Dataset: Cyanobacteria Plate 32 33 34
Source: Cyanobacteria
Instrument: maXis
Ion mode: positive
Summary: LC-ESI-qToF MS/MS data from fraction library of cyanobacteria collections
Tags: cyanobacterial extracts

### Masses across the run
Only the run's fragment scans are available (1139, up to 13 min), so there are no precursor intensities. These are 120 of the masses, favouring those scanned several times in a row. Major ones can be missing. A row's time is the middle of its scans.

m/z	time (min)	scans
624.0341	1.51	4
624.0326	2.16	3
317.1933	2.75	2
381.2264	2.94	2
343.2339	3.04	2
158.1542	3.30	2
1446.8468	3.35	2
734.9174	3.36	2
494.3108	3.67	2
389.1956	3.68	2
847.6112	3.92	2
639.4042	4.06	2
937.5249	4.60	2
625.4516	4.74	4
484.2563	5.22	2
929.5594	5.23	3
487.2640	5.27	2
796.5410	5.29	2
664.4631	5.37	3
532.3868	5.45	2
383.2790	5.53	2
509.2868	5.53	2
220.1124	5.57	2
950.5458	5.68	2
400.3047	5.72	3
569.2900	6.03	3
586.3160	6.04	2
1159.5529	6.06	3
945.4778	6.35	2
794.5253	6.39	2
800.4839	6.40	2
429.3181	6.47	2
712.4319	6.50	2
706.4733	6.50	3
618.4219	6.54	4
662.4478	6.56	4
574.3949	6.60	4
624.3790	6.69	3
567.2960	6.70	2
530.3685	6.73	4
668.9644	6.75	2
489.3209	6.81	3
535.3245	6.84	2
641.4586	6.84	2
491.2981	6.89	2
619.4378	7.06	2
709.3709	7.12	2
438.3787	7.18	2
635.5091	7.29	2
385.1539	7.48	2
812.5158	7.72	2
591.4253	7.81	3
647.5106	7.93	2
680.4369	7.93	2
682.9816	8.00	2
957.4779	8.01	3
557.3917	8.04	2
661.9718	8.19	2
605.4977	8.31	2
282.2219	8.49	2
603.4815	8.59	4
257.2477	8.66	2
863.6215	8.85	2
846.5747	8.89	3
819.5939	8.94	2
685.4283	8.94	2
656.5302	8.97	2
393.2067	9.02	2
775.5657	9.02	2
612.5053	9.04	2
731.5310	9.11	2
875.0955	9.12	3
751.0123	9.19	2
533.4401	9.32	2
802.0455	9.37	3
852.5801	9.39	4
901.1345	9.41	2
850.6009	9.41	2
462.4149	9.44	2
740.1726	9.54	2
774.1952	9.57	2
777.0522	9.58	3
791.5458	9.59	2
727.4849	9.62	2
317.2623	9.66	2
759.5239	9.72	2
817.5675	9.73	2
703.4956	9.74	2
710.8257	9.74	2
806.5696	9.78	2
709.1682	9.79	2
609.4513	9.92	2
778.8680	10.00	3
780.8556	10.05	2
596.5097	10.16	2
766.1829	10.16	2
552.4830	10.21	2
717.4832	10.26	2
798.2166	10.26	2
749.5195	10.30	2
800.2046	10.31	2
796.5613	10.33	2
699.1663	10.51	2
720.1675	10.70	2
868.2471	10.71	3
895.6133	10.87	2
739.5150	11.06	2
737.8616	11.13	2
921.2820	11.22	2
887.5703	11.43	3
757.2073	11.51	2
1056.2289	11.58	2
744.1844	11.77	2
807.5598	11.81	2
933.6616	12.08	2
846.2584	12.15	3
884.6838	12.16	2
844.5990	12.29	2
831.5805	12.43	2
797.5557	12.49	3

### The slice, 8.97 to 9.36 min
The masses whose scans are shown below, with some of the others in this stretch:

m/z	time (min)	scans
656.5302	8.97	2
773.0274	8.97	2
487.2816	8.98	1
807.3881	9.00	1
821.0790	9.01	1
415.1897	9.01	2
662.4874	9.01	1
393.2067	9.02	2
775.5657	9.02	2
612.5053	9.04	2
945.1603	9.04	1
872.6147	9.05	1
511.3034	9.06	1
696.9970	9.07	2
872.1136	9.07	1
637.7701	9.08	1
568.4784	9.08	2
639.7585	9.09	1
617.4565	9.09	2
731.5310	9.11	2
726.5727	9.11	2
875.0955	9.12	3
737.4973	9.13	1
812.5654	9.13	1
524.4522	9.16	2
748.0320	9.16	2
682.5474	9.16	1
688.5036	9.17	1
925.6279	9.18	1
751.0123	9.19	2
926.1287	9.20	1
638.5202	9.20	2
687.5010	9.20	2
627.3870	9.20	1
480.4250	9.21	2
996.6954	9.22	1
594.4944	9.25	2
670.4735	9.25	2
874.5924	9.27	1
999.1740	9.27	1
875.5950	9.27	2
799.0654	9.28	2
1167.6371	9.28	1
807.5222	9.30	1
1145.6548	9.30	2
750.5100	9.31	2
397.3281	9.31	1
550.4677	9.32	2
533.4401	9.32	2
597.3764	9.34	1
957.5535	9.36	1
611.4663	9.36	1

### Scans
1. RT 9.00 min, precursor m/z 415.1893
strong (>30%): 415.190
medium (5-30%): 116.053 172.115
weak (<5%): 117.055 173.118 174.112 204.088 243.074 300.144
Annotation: C18H36N2NaOS3+; most likely C18H36N2OS3 as [M+Na]+. No structure assigned. Another ion of the same compound would help confirm this. (p = 0.80)

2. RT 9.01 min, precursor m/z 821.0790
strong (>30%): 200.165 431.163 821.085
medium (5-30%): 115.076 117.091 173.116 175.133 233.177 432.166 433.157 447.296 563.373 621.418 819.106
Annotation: Fragments with one fitting formula: 115.076 C6H11O2+. No confident formula. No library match.

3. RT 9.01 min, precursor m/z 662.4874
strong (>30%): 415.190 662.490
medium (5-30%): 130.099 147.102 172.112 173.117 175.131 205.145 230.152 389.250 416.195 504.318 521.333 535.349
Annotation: Fragments with one fitting formula: 172.112 C12H14N+, 147.102 C7H15O3+. No confident formula. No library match.

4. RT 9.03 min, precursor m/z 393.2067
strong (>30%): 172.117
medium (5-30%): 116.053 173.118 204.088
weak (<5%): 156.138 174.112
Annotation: Comes out with scan 1, and together they fit one molecule, C18H36N2OS3, as [M+Na]+ there and [M+H]+ here. That would make the ion C18H37N2OS3+.

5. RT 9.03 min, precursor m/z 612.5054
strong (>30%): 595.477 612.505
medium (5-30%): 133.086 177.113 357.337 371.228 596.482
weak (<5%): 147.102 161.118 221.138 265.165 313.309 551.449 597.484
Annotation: Losses from the precursor: NH3 to 595.477. Fragments: 595.477 C32H67O9+, 551.449 C30H63O8+, 371.228 C16H35O9+, 313.309 C20H41O2+. Tentatively CCCCCCCCCCCCCCCCOCCOCCOCCOCCOCCOCCOCCOCCO or a related isomer (C32H66O9, [M+NH4]+). (p = 0.54) Class: Organooxygen compounds.

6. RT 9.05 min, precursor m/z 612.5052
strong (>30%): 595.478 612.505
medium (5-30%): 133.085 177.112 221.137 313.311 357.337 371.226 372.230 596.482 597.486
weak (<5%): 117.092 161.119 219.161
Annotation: Losses from the precursor: NH3 to 595.478. Peaks explained: 595.478 C32H67O9+, 371.226 C16H35O9+, 313.311 C20H41O2+, 117.092 C6H13O2+. Tentatively CCCCCCCCCCCCCCCCOCCOCCOCCOCCOCCOCCOCCOCCO or a related isomer (C32H66O9, [M+NH4]+). (p = 0.54) Class: Organooxygen compounds.

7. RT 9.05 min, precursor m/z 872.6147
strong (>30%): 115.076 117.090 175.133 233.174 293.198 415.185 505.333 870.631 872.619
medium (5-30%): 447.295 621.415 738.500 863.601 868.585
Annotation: Fragments with one fitting formula: 115.076 C6H11O2+. No confident formula. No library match.

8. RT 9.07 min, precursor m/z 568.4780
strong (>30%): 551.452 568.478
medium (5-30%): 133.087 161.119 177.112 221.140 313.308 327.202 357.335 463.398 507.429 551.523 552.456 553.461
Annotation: Losses from the precursor: NH3 to 551.452. Assigned ions: 551.452 C30H63O8+, 327.202 C14H31O8+. Tentatively CCCCCCCCCCCCCCCCOCCOCCOCCOCCOCCOCCOCCO or a related isomer (C30H62O8, [M+NH4]+). (p = 0.61) Class: Organooxygen compounds.

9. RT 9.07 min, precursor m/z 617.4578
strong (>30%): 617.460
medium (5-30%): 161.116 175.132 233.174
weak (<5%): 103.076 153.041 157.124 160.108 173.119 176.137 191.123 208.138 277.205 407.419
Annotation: Appears at about the same time as scan 5, and together they fit one molecule, C32H66O9, as [M+NH4]+ there and [M+Na]+ here. So this ion is probably C32H66NaO9+.

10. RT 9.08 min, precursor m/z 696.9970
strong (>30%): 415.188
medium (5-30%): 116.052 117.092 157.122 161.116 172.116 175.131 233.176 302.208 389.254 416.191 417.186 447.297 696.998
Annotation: No confident formula. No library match.

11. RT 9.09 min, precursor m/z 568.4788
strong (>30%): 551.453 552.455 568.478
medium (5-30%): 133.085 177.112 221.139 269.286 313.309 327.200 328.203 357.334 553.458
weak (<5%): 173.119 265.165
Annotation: Losses from the precursor: NH3 to 551.453. Tentatively CCCCCCCCCCCCCCCCOCCOCCOCCOCCOCCOCCOCCO or a related isomer (C30H62O8, [M+NH4]+). (p = 0.50) Class: Organooxygen compounds.

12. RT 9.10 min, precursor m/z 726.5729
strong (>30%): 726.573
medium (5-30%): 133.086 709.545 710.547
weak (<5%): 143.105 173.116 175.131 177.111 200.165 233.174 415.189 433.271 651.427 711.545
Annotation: Losses from the precursor: NH3 to 709.545. Assigned product ions: 709.545 C38H77O11+, 233.174 C12H25O4+, 200.165 C11H22NO2+. Tentative composition C38H80NO11+. (p = 0.75)

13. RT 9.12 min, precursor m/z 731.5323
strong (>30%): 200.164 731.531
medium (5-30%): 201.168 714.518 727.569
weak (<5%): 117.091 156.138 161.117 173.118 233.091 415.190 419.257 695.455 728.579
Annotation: Tentative composition C38H76NaO11+. Another ion of the same compound would help confirm this.

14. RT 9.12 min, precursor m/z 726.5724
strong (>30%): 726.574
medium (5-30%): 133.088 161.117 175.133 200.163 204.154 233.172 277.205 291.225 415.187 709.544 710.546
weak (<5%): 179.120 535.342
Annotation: Losses from the precursor: NH3 to 709.544. Tentative composition C38H80NO11+. This scan alone may not settle the call.

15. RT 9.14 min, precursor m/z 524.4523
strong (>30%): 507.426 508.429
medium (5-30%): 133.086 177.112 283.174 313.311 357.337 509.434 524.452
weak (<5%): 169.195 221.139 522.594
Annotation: Losses from the precursor: NH3 to 507.426. Tentatively CCCCCCCCCCCCCCCCOCCOCCOCCOCCOCCOCCO or a related isomer (C28H58O7, [M+NH4]+). (p = 0.52) Class: Organooxygen compounds.

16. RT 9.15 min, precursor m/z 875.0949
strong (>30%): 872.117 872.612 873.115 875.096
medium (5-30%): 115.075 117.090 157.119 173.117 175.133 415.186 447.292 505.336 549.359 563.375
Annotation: No confident formula. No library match.

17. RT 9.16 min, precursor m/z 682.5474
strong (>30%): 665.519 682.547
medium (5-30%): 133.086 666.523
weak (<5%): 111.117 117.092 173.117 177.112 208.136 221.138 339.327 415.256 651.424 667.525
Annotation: Losses from the precursor: NH3 to 665.519. Fragments with one fitting formula: 133.086 C6H13O3+, 117.092 C6H13O2+, 111.117 C8H15+. Possible markers: 133.086 (polyethylene glycol unit). Tentative formulas, best first: C36H76NO10+, score 0.70. Top candidate: [M+NH4]+ of C36H72O10. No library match.

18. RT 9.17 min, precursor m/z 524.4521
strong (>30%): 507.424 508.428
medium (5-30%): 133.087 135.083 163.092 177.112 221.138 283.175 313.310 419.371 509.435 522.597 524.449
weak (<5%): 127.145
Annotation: Losses from the precursor: NH3 to 507.424. Fragments: 507.424 C28H59O7+, 283.175 C12H27O7+. Tentatively CCCCCCCCCCCCCCCCOCCOCCOCCOCCOCCOCCO or a related isomer (C28H58O7, [M+NH4]+). (p = 0.50) Class: Organooxygen compounds.

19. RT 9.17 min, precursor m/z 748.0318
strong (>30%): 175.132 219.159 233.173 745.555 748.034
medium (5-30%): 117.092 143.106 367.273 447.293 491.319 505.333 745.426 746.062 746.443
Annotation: Fragments with one fitting formula: 117.092 C6H13O2+. No confident formula. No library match.

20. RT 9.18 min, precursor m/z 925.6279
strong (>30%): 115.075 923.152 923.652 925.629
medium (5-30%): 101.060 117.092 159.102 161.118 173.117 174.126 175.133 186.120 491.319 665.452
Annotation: Fragments with one fitting formula: 117.092 C6H13O2+, 101.060 C5H9O2+. No confident formula. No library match.

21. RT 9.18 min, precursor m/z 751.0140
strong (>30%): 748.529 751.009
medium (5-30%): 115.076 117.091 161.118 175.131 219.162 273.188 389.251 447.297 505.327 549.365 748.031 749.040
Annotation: Fragments with one fitting formula: 115.076 C6H11O2+. No confident formula. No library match.

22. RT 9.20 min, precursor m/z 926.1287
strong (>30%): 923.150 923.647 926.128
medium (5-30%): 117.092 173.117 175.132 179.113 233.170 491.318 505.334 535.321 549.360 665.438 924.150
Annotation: Fragments with one fitting formula: 117.092 C6H13O2+. No confident formula. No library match.

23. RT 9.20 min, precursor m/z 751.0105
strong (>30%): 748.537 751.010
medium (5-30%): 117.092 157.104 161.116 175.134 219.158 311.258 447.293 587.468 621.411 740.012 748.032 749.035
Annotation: Fragments with one fitting formula: 117.092 C6H13O2+. No confident formula. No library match.

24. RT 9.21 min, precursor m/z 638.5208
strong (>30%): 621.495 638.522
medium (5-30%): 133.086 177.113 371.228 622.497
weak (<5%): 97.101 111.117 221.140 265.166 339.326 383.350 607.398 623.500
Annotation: Losses from the precursor: NH3 to 621.495. Assigned product ions: 621.495 C34H69O9+, 371.228 C16H35O9+. C34H72NO9+; most likely C34H68O9 as [M+NH4]+. No structure assigned. (p = 0.83).
Chance of each structure for C34H68O9 [M+NH4]+: CCCCCCCCC=CCCCCCCCCOCCOCCOCCOCCOCCOCCOCCOCCO (0.40); none of these (0.60)

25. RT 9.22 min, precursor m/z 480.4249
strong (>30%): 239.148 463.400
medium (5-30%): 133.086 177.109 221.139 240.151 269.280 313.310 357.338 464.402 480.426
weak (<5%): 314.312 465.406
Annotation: Fragment formulas: 463.400 C26H55O6+, 239.148 C10H23O6+. C26H58NO6+; most likely C26H54O6 as [M+NH4]+. No structure assigned. (p = 0.97). Class: Organooxygen compounds.
Chance of each structure for C26H54O6 [M+NH4]+: 2-[2-[2-[2-(2-hexadecoxyethoxy)ethoxy]ethoxy]ethoxy]ethanol, CCCCCCCCCCCCCCCCOCCOCCOCCOCCOCCO (0.46); none of these (0.54)

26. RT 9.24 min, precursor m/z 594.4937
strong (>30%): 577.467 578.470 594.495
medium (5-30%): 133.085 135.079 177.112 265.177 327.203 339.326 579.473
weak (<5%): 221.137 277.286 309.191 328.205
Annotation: Losses from the precursor: NH3 to 577.467. Fragments: 577.467 C32H65O8+, 327.203 C14H31O8+, 309.191 C14H29O7+, 135.079 C9H11O+. Tentatively CCCCCCCCC=CCCCCCCCCOCCOCCOCCOCCOCCOCCOCCO or a related isomer (C32H64O8, [M+NH4]+). (p = 0.53)

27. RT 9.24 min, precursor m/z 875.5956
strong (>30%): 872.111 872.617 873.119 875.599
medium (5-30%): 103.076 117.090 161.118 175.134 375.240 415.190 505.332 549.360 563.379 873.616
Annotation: No confident formula. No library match.

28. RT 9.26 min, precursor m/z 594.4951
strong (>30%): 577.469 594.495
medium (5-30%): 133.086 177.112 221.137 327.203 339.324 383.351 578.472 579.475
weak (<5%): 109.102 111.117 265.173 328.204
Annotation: Losses from the precursor: NH3 to 577.469. Fragment formulas: 577.469 C32H65O8+, 327.203 C14H31O8+. Tentatively CCCCCCCCC=CCCCCCCCCOCCOCCOCCOCCOCCOCCOCCO or a related isomer (C32H64O8, [M+NH4]+). (p = 0.54)

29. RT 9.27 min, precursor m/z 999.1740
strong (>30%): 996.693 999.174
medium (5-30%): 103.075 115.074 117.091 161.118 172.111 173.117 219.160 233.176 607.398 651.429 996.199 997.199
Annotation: Fragments with one fitting formula: 117.091 C6H13O2+. No confident formula. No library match.

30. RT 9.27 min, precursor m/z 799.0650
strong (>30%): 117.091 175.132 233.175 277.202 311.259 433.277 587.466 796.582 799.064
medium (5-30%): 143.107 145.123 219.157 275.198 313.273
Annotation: Fragments with one fitting formula: 145.123 C8H17O2+. No confident formula. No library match.

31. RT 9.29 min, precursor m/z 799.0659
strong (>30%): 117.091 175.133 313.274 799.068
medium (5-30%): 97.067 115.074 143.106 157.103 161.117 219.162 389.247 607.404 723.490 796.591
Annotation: Fragments with one fitting formula: 117.091 C6H13O2+. No confident formula. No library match.

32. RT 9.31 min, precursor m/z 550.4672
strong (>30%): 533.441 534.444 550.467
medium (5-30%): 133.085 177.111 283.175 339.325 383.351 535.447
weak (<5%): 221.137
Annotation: Losses from the precursor: NH3 to 533.441. Assigned product ions: 533.441 C30H61O7+, 283.175 C12H27O7+. Tentatively CCCCCCCCC=CCCCCCCCCOCCOCCOCCOCCOCCOCCO or a related isomer (C30H60O7, [M+NH4]+). (p = 0.55)

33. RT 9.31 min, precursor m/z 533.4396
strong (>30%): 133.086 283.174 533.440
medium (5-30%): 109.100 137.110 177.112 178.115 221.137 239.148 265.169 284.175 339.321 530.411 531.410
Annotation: Comes out with scan 32, and the two masses fit one molecule, C30H60O7, as [M+NH4]+ there and [M+H]+ here. The ion is then C30H61O7+.

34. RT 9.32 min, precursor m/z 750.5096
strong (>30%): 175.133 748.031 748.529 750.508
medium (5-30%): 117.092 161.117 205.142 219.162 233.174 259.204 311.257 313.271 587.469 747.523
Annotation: Fragments with one fitting formula: 117.092 C6H13O2+. No confident formula. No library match.

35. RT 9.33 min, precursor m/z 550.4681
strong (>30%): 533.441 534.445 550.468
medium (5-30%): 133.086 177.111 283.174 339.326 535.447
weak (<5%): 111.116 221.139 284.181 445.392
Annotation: Losses from the precursor: NH3 to 533.441. Fragments: 533.441 C30H61O7+, 283.174 C12H27O7+. Tentatively CCCCCCCCC=CCCCCCCCCOCCOCCOCCOCCOCCOCCO or a related isomer (C30H60O7, [M+NH4]+). (p = 0.54)

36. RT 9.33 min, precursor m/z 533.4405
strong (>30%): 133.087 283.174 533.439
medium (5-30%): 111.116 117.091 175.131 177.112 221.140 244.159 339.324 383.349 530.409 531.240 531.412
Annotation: Appears at about the same time as scan 32, and the two masses fit one molecule, C30H60O7, as [M+NH4]+ there and [M+H]+ here. That would make the ion C30H61O7+.

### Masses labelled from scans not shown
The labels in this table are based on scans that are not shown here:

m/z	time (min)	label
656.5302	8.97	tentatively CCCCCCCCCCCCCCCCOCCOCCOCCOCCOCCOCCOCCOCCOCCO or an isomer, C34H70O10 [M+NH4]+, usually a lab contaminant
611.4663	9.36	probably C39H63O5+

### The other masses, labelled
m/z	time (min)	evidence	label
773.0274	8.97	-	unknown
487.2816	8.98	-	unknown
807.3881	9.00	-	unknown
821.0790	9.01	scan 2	unknown
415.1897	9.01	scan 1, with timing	probably [M+Na]+ of the molecule that gives 393.2067 (C18H36N2OS3)
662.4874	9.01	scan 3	unknown
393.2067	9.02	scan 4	probably C18H36N2OS3 [M+H]+
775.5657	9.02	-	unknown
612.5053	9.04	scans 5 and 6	tentatively CCCCCCCCCCCCCCCCOCCOCCOCCOCCOCCOCCOCCOCCO or an isomer, C32H66O9 [M+NH4]+, usually a lab contaminant
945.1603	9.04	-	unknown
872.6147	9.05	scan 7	unknown
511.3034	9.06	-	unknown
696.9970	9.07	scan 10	unknown
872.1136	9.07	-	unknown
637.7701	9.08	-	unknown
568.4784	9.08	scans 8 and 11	tentatively CCCCCCCCCCCCCCCCOCCOCCOCCOCCOCCOCCOCCO or an isomer, C30H62O8 [M+NH4]+, usually a lab contaminant
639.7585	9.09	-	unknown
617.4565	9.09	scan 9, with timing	probably [M+Na]+ of the molecule that gives 612.5053 (tentatively CCCCCCCCCCCCCCCCOCCOCCOCCOCCOCCOCCOCCOCCO or an isomer), usually a lab contaminant
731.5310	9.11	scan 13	tentatively C38H76NaO11+
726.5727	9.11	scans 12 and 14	tentatively C38H80NO11+, in a PEG-type series, so probably a contaminant
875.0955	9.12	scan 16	unknown
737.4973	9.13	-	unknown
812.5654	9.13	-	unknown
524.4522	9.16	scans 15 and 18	tentatively CCCCCCCCCCCCCCCCOCCOCCOCCOCCOCCOCCO or an isomer, C28H58O7 [M+NH4]+, usually a lab contaminant
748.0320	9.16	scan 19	unknown
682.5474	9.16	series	likely an ethoxylated polymer, in a series with steps of C2H4O
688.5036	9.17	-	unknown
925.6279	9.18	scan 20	unknown
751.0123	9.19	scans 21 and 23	unknown
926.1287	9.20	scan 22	unknown
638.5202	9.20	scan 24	probably C34H68O9 [M+NH4]+, in a PEG-type series, so probably a contaminant
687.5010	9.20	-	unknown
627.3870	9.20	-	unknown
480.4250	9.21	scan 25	probably C26H54O6 [M+NH4]+, in a PEG-type series, so probably a contaminant
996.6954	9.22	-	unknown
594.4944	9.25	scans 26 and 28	tentatively CCCCCCCCC=CCCCCCCCCOCCOCCOCCOCCOCCOCCOCCO or an isomer, C32H64O8 [M+NH4]+, usually a lab contaminant
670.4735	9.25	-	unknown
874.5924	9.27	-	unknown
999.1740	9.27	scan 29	unknown
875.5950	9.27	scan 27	unknown
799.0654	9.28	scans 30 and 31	unknown
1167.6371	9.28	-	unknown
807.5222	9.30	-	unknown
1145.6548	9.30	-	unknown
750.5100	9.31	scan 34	unknown
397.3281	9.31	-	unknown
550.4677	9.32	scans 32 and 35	tentatively CCCCCCCCC=CCCCCCCCCOCCOCCOCCOCCOCCOCCO or an isomer, C30H60O7 [M+NH4]+, usually a lab contaminant
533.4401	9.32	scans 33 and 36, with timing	probably [M+H]+ of the molecule that gives 550.4677 (tentatively CCCCCCCCC=CCCCCCCCCOCCOCCOCCOCCOCCOCCO or an isomer), usually a lab contaminant
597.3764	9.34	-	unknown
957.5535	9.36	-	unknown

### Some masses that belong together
- At 9.02 min, 2 masses probably come from one molecule, C18H36N2OS3: 393.2067 [M+H]+ and 415.1897 [M+Na]+.
- At 9.04 min, 2 masses probably come from one molecule, tentatively CCCCCCCCCCCCCCCCOCCOCCOCCOCCOCCOCCOCCOCCO or an isomer (C32H66O9), usually a lab contaminant: 612.5053 [M+NH4]+ and 617.4565 [M+Na]+.
- At 9.32 min, 2 masses probably come from one molecule, tentatively CCCCCCCCC=CCCCCCCCCOCCOCCOCCOCCOCCOCCO or an isomer (C30H60O7), usually a lab contaminant: 550.4677 [M+NH4]+ and 533.4401 [M+H]+.